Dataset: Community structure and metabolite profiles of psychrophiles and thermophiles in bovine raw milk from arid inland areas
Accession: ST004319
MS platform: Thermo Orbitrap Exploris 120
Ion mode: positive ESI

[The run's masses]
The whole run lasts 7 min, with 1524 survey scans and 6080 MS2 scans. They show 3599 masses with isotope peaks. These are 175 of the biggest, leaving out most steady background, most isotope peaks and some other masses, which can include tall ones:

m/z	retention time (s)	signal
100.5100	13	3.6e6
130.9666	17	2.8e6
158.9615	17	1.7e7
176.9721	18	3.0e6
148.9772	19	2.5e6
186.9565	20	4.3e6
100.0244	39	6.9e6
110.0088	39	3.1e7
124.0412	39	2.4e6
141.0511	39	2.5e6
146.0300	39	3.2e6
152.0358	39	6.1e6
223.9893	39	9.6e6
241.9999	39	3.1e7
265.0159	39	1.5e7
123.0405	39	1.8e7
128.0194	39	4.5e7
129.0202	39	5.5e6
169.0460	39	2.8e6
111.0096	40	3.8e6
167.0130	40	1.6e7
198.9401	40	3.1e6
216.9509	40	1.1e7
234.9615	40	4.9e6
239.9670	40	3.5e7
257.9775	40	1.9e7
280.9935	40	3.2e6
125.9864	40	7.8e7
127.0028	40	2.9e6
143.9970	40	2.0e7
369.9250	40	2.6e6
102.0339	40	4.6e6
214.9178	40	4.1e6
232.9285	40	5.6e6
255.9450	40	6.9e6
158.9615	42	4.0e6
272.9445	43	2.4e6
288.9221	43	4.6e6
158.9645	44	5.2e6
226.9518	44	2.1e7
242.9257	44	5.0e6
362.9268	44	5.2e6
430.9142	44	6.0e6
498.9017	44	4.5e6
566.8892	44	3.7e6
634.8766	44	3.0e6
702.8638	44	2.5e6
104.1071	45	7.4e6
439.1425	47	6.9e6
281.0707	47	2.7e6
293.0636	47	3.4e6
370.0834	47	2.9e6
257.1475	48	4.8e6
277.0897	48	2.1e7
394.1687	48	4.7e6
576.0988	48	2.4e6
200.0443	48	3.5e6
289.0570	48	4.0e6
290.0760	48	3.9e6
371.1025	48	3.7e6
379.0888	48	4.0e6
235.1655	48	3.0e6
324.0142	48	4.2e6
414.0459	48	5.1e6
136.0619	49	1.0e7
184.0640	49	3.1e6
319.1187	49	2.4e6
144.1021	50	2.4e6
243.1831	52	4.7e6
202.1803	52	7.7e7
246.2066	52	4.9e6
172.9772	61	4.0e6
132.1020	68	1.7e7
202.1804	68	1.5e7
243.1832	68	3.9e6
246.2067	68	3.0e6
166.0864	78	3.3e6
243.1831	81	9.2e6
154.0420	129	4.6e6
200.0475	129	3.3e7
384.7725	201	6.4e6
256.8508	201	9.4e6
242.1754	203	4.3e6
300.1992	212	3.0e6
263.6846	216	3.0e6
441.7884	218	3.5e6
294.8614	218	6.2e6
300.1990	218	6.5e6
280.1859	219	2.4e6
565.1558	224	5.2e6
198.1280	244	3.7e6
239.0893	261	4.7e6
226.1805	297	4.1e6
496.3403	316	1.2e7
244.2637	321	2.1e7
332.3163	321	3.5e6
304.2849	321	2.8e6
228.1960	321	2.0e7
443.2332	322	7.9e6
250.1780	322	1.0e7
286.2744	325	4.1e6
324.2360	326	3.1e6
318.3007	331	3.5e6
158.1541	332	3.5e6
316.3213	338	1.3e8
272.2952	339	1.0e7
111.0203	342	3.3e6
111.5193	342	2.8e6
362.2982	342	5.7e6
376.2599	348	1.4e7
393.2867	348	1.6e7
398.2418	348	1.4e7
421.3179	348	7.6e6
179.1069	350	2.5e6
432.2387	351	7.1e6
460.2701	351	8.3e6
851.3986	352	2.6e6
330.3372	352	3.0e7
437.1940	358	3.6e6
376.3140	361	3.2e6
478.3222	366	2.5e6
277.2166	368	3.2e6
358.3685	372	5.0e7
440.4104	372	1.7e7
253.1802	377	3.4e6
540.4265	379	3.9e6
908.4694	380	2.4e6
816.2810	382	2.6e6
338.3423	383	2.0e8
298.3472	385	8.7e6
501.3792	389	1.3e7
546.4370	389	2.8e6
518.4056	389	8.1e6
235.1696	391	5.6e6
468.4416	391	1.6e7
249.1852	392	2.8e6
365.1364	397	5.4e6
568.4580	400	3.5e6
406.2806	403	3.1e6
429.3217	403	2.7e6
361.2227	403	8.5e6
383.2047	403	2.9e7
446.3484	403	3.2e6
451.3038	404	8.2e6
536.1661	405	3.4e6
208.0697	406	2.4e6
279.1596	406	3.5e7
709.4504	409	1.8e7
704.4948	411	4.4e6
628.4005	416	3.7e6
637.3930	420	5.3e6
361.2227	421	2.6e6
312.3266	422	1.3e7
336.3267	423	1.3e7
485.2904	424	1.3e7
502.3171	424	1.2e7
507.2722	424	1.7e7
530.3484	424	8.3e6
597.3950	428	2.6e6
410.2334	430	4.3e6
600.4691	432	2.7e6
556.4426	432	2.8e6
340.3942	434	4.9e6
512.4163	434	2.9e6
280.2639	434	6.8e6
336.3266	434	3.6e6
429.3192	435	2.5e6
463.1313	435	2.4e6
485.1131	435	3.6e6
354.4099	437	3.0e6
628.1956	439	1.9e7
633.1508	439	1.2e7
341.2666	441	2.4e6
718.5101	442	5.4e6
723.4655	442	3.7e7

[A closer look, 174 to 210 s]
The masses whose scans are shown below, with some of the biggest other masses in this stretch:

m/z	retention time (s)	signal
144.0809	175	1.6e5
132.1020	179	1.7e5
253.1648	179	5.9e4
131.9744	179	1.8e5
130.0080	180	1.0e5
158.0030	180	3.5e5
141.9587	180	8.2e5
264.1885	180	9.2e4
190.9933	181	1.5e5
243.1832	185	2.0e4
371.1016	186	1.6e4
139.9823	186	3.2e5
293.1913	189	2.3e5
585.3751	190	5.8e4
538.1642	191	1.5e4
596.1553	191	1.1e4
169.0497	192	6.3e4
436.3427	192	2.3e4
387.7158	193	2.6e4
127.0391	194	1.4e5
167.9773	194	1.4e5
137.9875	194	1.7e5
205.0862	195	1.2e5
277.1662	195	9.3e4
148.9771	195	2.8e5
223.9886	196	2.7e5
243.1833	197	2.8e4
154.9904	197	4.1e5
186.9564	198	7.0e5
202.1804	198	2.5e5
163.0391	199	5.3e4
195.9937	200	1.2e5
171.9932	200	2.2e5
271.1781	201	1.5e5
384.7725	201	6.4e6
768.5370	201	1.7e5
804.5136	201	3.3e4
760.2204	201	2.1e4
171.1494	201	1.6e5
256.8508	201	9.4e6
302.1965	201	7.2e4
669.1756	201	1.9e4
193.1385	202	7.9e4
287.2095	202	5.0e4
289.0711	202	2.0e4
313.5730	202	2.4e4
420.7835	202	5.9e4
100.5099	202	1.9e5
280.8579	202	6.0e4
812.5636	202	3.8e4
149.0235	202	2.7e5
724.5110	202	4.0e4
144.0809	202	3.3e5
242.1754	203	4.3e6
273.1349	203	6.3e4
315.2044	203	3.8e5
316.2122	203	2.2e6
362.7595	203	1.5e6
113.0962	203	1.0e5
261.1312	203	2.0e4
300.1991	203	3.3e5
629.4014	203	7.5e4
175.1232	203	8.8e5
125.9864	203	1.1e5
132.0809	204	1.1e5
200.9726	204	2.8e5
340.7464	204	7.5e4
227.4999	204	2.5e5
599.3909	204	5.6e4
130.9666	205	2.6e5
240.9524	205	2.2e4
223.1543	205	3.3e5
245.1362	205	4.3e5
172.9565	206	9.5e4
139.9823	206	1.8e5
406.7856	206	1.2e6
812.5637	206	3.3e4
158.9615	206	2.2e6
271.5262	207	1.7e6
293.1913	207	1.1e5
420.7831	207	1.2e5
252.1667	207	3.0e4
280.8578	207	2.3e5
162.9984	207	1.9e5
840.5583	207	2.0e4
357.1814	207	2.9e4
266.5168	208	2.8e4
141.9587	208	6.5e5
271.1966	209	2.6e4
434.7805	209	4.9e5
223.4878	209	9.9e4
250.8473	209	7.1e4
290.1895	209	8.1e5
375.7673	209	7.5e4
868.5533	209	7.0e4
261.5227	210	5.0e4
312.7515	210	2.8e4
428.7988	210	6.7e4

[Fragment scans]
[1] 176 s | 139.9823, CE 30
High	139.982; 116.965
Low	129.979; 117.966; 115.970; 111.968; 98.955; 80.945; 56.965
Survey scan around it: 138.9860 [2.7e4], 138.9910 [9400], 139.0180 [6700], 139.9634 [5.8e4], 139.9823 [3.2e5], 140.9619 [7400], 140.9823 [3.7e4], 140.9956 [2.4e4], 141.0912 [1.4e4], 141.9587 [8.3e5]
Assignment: Reads as inorganic or metal-containing ion. This scan alone may not settle the call.

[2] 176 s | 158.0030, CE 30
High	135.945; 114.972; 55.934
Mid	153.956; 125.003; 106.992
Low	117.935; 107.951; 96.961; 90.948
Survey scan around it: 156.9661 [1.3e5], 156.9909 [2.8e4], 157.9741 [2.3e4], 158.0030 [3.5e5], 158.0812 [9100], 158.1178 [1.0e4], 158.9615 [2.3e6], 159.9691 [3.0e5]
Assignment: Reads as inorganic or metal-containing ion.

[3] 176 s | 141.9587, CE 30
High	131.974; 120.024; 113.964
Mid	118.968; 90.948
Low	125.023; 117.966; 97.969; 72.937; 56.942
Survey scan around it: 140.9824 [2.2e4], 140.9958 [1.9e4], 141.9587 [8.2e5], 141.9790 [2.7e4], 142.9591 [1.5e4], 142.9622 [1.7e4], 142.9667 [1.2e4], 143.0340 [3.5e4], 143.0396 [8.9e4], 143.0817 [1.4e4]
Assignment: Reads as inorganic or metal-containing ion.

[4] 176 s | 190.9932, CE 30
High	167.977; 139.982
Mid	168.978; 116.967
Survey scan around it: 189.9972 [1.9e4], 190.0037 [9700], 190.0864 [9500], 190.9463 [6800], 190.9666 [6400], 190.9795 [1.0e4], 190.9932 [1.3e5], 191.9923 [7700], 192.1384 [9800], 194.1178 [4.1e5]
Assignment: Reads as inorganic or metal-containing ion.

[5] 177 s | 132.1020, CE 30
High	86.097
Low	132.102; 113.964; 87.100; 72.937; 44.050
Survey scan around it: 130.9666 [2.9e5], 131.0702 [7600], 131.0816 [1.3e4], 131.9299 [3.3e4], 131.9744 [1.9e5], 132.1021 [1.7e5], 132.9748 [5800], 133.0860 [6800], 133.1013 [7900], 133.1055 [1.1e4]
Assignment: Tentatively Isoleucine, CCC(C)C(N)C(=O)O or a related isomer (C6H13NO2, [M+H]+). The spectrum may be mixed.
Annotated peaks: 132.102: C6H14NO2+ (precursor) | 86.097: C5H12N+ (CH2O2 lost)

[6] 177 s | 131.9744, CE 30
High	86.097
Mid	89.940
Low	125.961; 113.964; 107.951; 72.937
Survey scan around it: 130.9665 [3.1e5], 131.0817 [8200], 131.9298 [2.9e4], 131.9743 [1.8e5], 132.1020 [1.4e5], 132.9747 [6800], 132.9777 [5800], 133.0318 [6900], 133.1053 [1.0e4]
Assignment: Reads as iron adduct ion (FeC2H6NO2+). This scan alone may not settle the call. The spectrum may be mixed.

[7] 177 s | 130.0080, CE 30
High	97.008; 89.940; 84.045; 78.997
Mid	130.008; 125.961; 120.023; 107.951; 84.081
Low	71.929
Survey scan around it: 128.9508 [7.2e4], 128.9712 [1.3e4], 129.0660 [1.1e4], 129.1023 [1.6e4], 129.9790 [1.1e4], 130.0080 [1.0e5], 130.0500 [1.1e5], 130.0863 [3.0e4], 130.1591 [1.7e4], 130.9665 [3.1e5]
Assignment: Reads as aluminium adduct ion (AlC3H5NO3+). The spectrum may be mixed.

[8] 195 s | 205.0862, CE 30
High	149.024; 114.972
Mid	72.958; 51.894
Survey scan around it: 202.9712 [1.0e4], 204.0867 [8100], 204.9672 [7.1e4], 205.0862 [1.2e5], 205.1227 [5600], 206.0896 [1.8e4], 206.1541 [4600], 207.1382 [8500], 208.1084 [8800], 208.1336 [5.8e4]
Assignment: Ion formula C12H13O3+; adduct and structure open.
Structure candidates for C12H14O4 [M+H-H2O]+, most likely first: Monobutyl phthalate, CCCCOC(=O)c1ccccc1C(=O)O: 0.11 | none of these: 0.89
Annotated peaks: 149.024: C8H5O3+ (C4H8 lost)

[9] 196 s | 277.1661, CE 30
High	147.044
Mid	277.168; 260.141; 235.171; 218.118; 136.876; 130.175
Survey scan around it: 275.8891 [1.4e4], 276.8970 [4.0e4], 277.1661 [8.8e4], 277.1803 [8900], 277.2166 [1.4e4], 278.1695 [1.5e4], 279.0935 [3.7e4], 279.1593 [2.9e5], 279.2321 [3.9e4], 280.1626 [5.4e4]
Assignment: Likely Coumaroyl agmatine, NC(N)=NCCCCNC(=O)C=Cc1ccc(O)cc1 or a close isomer (C14H20N4O2, [M+H]+). Class: Cinnamic acids and derivatives.
Structure candidates for C14H20N4O2 [M+H]+, most likely first: Coumaroyl agmatine, NC(N)=NCCCCNC(=O)C=Cc1ccc(O)cc1: 0.43 | none of these: 0.57
Annotated peaks: 277.168: C14H21N4O2+ (precursor) | 218.118: C13H16NO2+ (CH5N3 lost) | 147.044: C9H7O2+

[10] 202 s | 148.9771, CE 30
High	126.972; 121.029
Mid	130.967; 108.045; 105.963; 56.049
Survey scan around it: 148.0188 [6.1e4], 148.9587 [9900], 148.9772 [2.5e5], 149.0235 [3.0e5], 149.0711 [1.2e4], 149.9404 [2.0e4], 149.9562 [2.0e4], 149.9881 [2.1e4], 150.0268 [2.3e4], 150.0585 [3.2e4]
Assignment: Reads as iron adduct ion (FeC3H6N2Na+). This scan alone may not settle the call. The spectrum may be mixed.

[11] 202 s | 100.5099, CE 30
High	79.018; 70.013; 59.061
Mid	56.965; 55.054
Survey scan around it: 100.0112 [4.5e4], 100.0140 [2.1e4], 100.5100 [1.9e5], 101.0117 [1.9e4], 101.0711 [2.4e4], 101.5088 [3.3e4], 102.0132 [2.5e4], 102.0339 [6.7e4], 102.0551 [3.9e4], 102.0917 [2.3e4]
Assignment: Unassigned.

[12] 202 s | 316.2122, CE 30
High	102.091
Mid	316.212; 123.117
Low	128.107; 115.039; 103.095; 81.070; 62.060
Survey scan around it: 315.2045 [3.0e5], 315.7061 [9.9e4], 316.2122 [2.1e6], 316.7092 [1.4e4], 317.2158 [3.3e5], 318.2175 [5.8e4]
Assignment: Likely formula C16H29NO5 ([M+H]+, ion C16H30NO5+).
Structure candidates for C16H29NO5 [M+H]+, most likely first: COC(=O)CCC(=O)OCCN1C(C)(C)CC(O)CC1(C)C: 0.11 | CC1(C)CC(OC(=O)CCCC(=O)O)CC(C)(C)N1CCO (in silico): 0.03 | COC(=O)CCC(=O)OC1CC(C)(C)N(CCO)C(C)(C)C1 (in silico): 0.03 | none of these: 0.83
Annotated peaks: 316.212: C16H30NO5+ (precursor) | 128.107: C7H14NO+ | 123.117: C9H15+ | 115.039: C5H7O3+ | 102.091: C5H12NO+ | 81.070: C6H9+ | 62.060: C2H8NO+

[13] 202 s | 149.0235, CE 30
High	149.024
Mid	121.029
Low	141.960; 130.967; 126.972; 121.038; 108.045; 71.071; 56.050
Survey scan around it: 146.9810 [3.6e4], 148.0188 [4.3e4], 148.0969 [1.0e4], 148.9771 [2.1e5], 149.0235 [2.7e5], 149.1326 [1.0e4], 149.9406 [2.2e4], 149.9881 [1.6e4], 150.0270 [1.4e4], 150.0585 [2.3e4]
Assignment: Ion formula probably C8H5O3+. May be an in-source fragment.

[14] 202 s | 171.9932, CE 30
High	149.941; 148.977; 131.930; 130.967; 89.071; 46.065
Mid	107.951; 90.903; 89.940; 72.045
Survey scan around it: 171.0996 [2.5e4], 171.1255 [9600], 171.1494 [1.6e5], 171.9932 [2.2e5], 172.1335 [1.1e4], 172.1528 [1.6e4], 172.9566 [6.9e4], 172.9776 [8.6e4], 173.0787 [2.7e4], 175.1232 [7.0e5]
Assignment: Reads as inorganic or metal-containing ion.

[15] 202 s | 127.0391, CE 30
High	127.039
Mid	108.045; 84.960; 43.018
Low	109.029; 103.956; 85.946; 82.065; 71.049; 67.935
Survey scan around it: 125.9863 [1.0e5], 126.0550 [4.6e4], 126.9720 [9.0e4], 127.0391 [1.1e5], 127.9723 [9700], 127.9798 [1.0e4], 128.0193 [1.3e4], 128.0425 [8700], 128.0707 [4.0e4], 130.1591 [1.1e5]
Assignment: Ion formula C6H7O3+; adduct and structure open.

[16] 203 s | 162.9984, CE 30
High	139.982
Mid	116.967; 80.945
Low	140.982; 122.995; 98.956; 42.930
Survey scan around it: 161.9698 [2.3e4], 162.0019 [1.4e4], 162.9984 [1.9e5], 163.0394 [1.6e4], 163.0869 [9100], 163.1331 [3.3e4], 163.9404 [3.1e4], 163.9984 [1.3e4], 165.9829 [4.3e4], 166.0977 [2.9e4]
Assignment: Reads as inorganic or metal-containing ion.

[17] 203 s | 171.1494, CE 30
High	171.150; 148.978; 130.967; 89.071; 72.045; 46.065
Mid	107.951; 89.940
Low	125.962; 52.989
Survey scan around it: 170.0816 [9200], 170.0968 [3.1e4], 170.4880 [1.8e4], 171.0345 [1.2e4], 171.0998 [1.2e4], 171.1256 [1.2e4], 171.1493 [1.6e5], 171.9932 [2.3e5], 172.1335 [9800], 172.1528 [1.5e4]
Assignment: Ion formula probably C9H19N2O+. Some main peaks are unassigned, so the spectrum may be mixed.

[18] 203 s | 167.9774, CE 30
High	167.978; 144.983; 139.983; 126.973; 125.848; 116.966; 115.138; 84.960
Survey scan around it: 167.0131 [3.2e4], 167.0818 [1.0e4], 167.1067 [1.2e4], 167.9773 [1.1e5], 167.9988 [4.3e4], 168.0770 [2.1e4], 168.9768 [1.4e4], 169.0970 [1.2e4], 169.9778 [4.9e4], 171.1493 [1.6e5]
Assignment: Reads as inorganic or metal-containing ion.

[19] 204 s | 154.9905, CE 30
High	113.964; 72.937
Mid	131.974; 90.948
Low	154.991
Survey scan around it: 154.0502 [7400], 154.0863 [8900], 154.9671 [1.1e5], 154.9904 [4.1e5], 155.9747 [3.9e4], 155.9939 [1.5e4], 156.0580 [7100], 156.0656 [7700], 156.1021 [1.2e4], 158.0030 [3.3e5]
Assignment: Reads as inorganic or metal-containing ion.

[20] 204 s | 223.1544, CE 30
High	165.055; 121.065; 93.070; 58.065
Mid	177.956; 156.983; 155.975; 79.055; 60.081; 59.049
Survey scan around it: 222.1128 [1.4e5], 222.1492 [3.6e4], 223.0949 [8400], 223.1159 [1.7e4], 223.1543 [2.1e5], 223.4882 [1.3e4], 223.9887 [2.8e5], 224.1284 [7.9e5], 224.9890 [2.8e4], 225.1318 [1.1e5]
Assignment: Ion formula probably C10H23O5+. Some main peaks are unassigned, so the spectrum may be mixed.

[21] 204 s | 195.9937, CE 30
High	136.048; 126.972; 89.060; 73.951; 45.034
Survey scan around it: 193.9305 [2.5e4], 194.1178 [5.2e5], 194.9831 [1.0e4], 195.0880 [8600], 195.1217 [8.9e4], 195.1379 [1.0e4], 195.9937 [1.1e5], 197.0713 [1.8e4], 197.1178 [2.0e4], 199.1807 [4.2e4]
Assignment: Reads as inorganic or metal-containing ion. This scan alone may not settle the call.

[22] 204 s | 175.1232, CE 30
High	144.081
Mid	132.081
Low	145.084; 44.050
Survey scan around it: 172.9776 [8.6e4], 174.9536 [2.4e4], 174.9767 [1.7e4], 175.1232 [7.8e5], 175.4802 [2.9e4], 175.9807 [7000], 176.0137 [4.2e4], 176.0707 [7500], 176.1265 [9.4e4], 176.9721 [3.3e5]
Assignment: Likely formula C11H14N2 ([M+H]+, ion C11H15N2+).
Structure candidates for C11H14N2 [M+H]+, most likely first: N-Methyltryptamine, CNCCc1c[nH]c2ccccc12: 0.16 | Cc1ncccc1C1C=CCN1C (in silico): 0.03 | none of these: 0.81
Annotated peaks: 144.081: C10H10N+ (CH5N lost) | 132.081: C9H10N+ (C2H5N lost) | 44.050: C2H6N+

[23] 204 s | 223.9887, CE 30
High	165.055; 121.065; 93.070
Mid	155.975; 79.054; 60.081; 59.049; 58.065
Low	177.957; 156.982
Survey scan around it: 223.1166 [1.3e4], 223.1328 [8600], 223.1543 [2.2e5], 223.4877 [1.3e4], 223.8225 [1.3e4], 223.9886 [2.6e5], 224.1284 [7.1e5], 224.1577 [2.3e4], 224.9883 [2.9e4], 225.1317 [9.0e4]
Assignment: Not annotated. The spectrum may be mixed.

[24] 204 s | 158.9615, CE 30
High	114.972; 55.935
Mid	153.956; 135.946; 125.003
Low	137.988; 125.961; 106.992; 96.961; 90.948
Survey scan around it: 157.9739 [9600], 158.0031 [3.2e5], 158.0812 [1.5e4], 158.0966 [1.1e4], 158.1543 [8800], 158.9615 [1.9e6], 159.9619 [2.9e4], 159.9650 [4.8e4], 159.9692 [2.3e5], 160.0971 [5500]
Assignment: Reads as salt cluster ion.

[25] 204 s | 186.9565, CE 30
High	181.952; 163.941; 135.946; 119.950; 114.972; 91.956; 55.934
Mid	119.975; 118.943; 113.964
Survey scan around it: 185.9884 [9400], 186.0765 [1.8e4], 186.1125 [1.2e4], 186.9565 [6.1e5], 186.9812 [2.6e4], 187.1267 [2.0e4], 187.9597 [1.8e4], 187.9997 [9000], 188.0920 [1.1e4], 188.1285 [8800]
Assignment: Reads as inorganic or metal-containing ion.

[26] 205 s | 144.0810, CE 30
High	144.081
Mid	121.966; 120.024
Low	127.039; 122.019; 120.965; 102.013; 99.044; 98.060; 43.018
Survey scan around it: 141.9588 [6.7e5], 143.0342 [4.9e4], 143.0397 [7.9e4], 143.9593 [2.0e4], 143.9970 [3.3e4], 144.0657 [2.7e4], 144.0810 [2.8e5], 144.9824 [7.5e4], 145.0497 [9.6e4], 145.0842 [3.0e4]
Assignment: Comes out with scan 22, whose fragments include this mass, so it may be a piece formed before the scan. From this scan alone: Ion formula C10H10N+; adduct and structure open. May be an in-source fragment.

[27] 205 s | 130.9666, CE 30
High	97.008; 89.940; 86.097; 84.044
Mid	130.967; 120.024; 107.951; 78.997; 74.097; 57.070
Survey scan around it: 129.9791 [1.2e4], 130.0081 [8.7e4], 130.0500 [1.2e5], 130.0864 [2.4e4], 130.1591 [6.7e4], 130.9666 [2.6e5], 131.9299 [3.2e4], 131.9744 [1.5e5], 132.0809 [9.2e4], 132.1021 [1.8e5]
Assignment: No annotation.

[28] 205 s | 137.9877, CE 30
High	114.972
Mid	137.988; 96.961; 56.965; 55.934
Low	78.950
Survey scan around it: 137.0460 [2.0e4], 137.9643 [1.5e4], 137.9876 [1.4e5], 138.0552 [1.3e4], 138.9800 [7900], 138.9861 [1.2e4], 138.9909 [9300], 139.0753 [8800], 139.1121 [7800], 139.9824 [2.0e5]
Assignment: Reads as inorganic or metal-containing ion.

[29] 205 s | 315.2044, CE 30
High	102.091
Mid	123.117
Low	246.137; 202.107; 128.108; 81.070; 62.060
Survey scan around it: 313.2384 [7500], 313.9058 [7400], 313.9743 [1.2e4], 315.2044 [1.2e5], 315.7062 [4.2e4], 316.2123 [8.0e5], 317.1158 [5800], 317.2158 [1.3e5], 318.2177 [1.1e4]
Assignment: Low-mass fragments fit 123.117 C9H15+, 102.091 C5H12NO+, 62.060 C2H8NO+.

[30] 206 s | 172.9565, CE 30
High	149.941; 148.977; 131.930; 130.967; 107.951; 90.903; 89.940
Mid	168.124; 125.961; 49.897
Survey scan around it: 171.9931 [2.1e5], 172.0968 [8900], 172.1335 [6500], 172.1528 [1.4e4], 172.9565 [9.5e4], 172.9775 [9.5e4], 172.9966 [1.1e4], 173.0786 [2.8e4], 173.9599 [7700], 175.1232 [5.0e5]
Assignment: Reads as inorganic or metal-containing ion. The spectrum may be mixed.

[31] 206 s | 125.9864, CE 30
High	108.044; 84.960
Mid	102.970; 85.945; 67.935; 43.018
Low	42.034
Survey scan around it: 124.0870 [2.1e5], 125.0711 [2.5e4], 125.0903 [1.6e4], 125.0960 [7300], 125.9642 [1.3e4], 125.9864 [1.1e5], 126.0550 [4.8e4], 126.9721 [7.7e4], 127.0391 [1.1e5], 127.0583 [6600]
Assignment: Reads as inorganic or metal-containing ion.

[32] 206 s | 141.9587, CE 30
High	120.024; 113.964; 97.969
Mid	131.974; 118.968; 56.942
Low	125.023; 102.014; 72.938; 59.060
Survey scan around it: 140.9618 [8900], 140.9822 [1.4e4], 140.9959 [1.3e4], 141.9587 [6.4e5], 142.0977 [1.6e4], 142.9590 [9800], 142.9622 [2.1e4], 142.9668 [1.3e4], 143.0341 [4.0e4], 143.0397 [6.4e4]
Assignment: Reads as inorganic or metal-containing ion.

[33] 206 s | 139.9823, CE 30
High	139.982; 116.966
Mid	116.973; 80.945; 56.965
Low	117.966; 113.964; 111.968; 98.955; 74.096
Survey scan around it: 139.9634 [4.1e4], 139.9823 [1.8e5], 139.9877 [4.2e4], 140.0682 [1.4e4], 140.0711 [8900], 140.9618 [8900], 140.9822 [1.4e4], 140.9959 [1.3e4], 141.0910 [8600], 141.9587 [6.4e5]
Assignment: Reads as inorganic or metal-containing ion.

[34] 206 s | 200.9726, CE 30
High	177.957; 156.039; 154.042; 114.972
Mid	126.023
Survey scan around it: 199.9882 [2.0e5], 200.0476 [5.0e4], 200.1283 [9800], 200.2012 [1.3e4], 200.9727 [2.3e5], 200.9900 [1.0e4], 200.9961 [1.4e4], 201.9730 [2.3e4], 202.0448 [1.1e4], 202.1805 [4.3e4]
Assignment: Reads as inorganic or metal-containing ion. This scan alone may not settle the call.

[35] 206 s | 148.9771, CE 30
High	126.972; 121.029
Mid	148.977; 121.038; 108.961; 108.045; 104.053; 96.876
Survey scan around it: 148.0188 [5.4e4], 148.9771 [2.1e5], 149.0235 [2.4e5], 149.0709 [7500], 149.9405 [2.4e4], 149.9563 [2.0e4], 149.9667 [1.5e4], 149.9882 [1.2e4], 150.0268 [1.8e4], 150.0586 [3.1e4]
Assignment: Reads as iron adduct ion (FeC3H6N2Na+). This scan alone may not settle the call. The spectrum may be mixed.

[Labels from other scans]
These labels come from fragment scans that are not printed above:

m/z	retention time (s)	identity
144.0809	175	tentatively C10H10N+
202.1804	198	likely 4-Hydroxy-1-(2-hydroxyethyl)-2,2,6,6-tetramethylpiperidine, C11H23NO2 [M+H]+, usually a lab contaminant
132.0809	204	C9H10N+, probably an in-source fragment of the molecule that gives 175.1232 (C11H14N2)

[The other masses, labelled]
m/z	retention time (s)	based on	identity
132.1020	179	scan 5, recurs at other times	tentatively Isoleucine or an isomer, C6H13NO2 [M+H]+ (the spectrum may be mixed) (perhaps background, or a peak's tail)
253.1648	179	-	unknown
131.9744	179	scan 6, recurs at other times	probably an iron adduct ion (perhaps background, or a peak's tail)
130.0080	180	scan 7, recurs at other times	probably an aluminium adduct ion (perhaps background, or a peak's tail)
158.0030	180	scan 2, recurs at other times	probably an inorganic or metal-containing ion (perhaps background, or a peak's tail)
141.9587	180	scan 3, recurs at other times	probably an inorganic or metal-containing ion (perhaps background, or a peak's tail)
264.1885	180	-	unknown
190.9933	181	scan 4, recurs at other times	probably an inorganic or metal-containing ion (perhaps background, or a peak's tail)
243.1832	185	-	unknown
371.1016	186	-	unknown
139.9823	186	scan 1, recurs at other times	probably an inorganic or metal-containing ion (perhaps background, or a peak's tail)
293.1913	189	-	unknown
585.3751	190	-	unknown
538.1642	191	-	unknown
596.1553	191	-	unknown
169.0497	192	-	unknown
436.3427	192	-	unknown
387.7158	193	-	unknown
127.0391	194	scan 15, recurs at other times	probably C6H7O3+ (perhaps background, or a peak's tail)
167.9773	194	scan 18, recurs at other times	probably an inorganic or metal-containing ion (perhaps background, or a peak's tail)
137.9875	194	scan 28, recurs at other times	probably an inorganic or metal-containing ion (perhaps background, or a peak's tail)
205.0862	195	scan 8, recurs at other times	C12H13O3+ (perhaps background, or a peak's tail)
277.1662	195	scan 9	likely Coumaroyl agmatine or an isomer, C14H20N4O2 [M+H]+
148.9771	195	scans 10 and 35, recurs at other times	probably an iron adduct ion (perhaps background, or a peak's tail)
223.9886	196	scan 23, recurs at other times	unknown (perhaps background, or a peak's tail)
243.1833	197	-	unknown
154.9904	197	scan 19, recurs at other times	probably an inorganic or metal-containing ion (perhaps background, or a peak's tail)
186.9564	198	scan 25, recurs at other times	probably an inorganic or metal-containing ion (perhaps background, or a peak's tail)
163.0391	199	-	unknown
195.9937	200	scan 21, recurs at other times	probably an inorganic or metal-containing ion (perhaps background, or a peak's tail)
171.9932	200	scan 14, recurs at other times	probably an inorganic or metal-containing ion (perhaps background, or a peak's tail)
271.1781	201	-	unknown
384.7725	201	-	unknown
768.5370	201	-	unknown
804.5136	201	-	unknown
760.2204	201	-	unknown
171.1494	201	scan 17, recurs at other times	tentatively C9H19N2O+ (the spectrum may be mixed) (perhaps background, or a peak's tail)
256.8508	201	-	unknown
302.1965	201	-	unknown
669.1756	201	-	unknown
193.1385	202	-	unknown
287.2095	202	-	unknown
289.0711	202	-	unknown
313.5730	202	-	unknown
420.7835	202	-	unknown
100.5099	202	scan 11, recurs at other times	unknown (perhaps background, or a peak's tail)
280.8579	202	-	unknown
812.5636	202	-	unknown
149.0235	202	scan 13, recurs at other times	tentatively C8H5O3+ (perhaps background, or a peak's tail)
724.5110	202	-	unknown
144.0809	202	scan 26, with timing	C10H10N+, probably an in-source fragment of the molecule that gives 175.1232 (C11H14N2)
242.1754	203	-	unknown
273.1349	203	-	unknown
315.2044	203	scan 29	unknown
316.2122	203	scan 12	probably C16H29NO5 [M+H]+
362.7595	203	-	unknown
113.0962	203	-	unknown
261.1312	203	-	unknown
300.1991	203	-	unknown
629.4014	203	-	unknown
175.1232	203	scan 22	probably C11H14N2 [M+H]+
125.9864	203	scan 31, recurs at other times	probably an inorganic or metal-containing ion (perhaps background, or a peak's tail)
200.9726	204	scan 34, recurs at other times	probably an inorganic or metal-containing ion (perhaps background, or a peak's tail)
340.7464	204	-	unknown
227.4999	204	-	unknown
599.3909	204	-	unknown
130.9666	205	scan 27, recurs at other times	unknown (perhaps background, or a peak's tail)
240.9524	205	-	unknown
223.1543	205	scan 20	tentatively C10H23O5+ (the spectrum may be mixed)
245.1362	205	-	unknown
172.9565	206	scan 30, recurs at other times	probably an inorganic or metal-containing ion (perhaps background, or a peak's tail)
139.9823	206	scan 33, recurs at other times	probably an inorganic or metal-containing ion (perhaps background, or a peak's tail)
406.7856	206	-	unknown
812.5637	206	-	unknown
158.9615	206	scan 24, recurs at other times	probably a salt cluster ion (perhaps background, or a peak's tail)
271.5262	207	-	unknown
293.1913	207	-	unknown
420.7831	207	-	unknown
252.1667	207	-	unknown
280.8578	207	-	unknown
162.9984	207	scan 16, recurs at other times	probably an inorganic or metal-containing ion (perhaps background, or a peak's tail)
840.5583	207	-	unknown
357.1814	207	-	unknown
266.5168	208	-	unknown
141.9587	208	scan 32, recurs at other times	probably an inorganic or metal-containing ion (perhaps background, or a peak's tail)
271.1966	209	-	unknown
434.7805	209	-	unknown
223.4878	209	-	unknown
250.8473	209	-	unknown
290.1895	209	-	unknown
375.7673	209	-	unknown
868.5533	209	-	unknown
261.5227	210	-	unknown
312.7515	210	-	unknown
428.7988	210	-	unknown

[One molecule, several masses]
- At 203 s, 3 masses probably come from one molecule, C11H14N2: 175.1232 [M+H]+, 132.0809 fragment and 144.0809 fragment.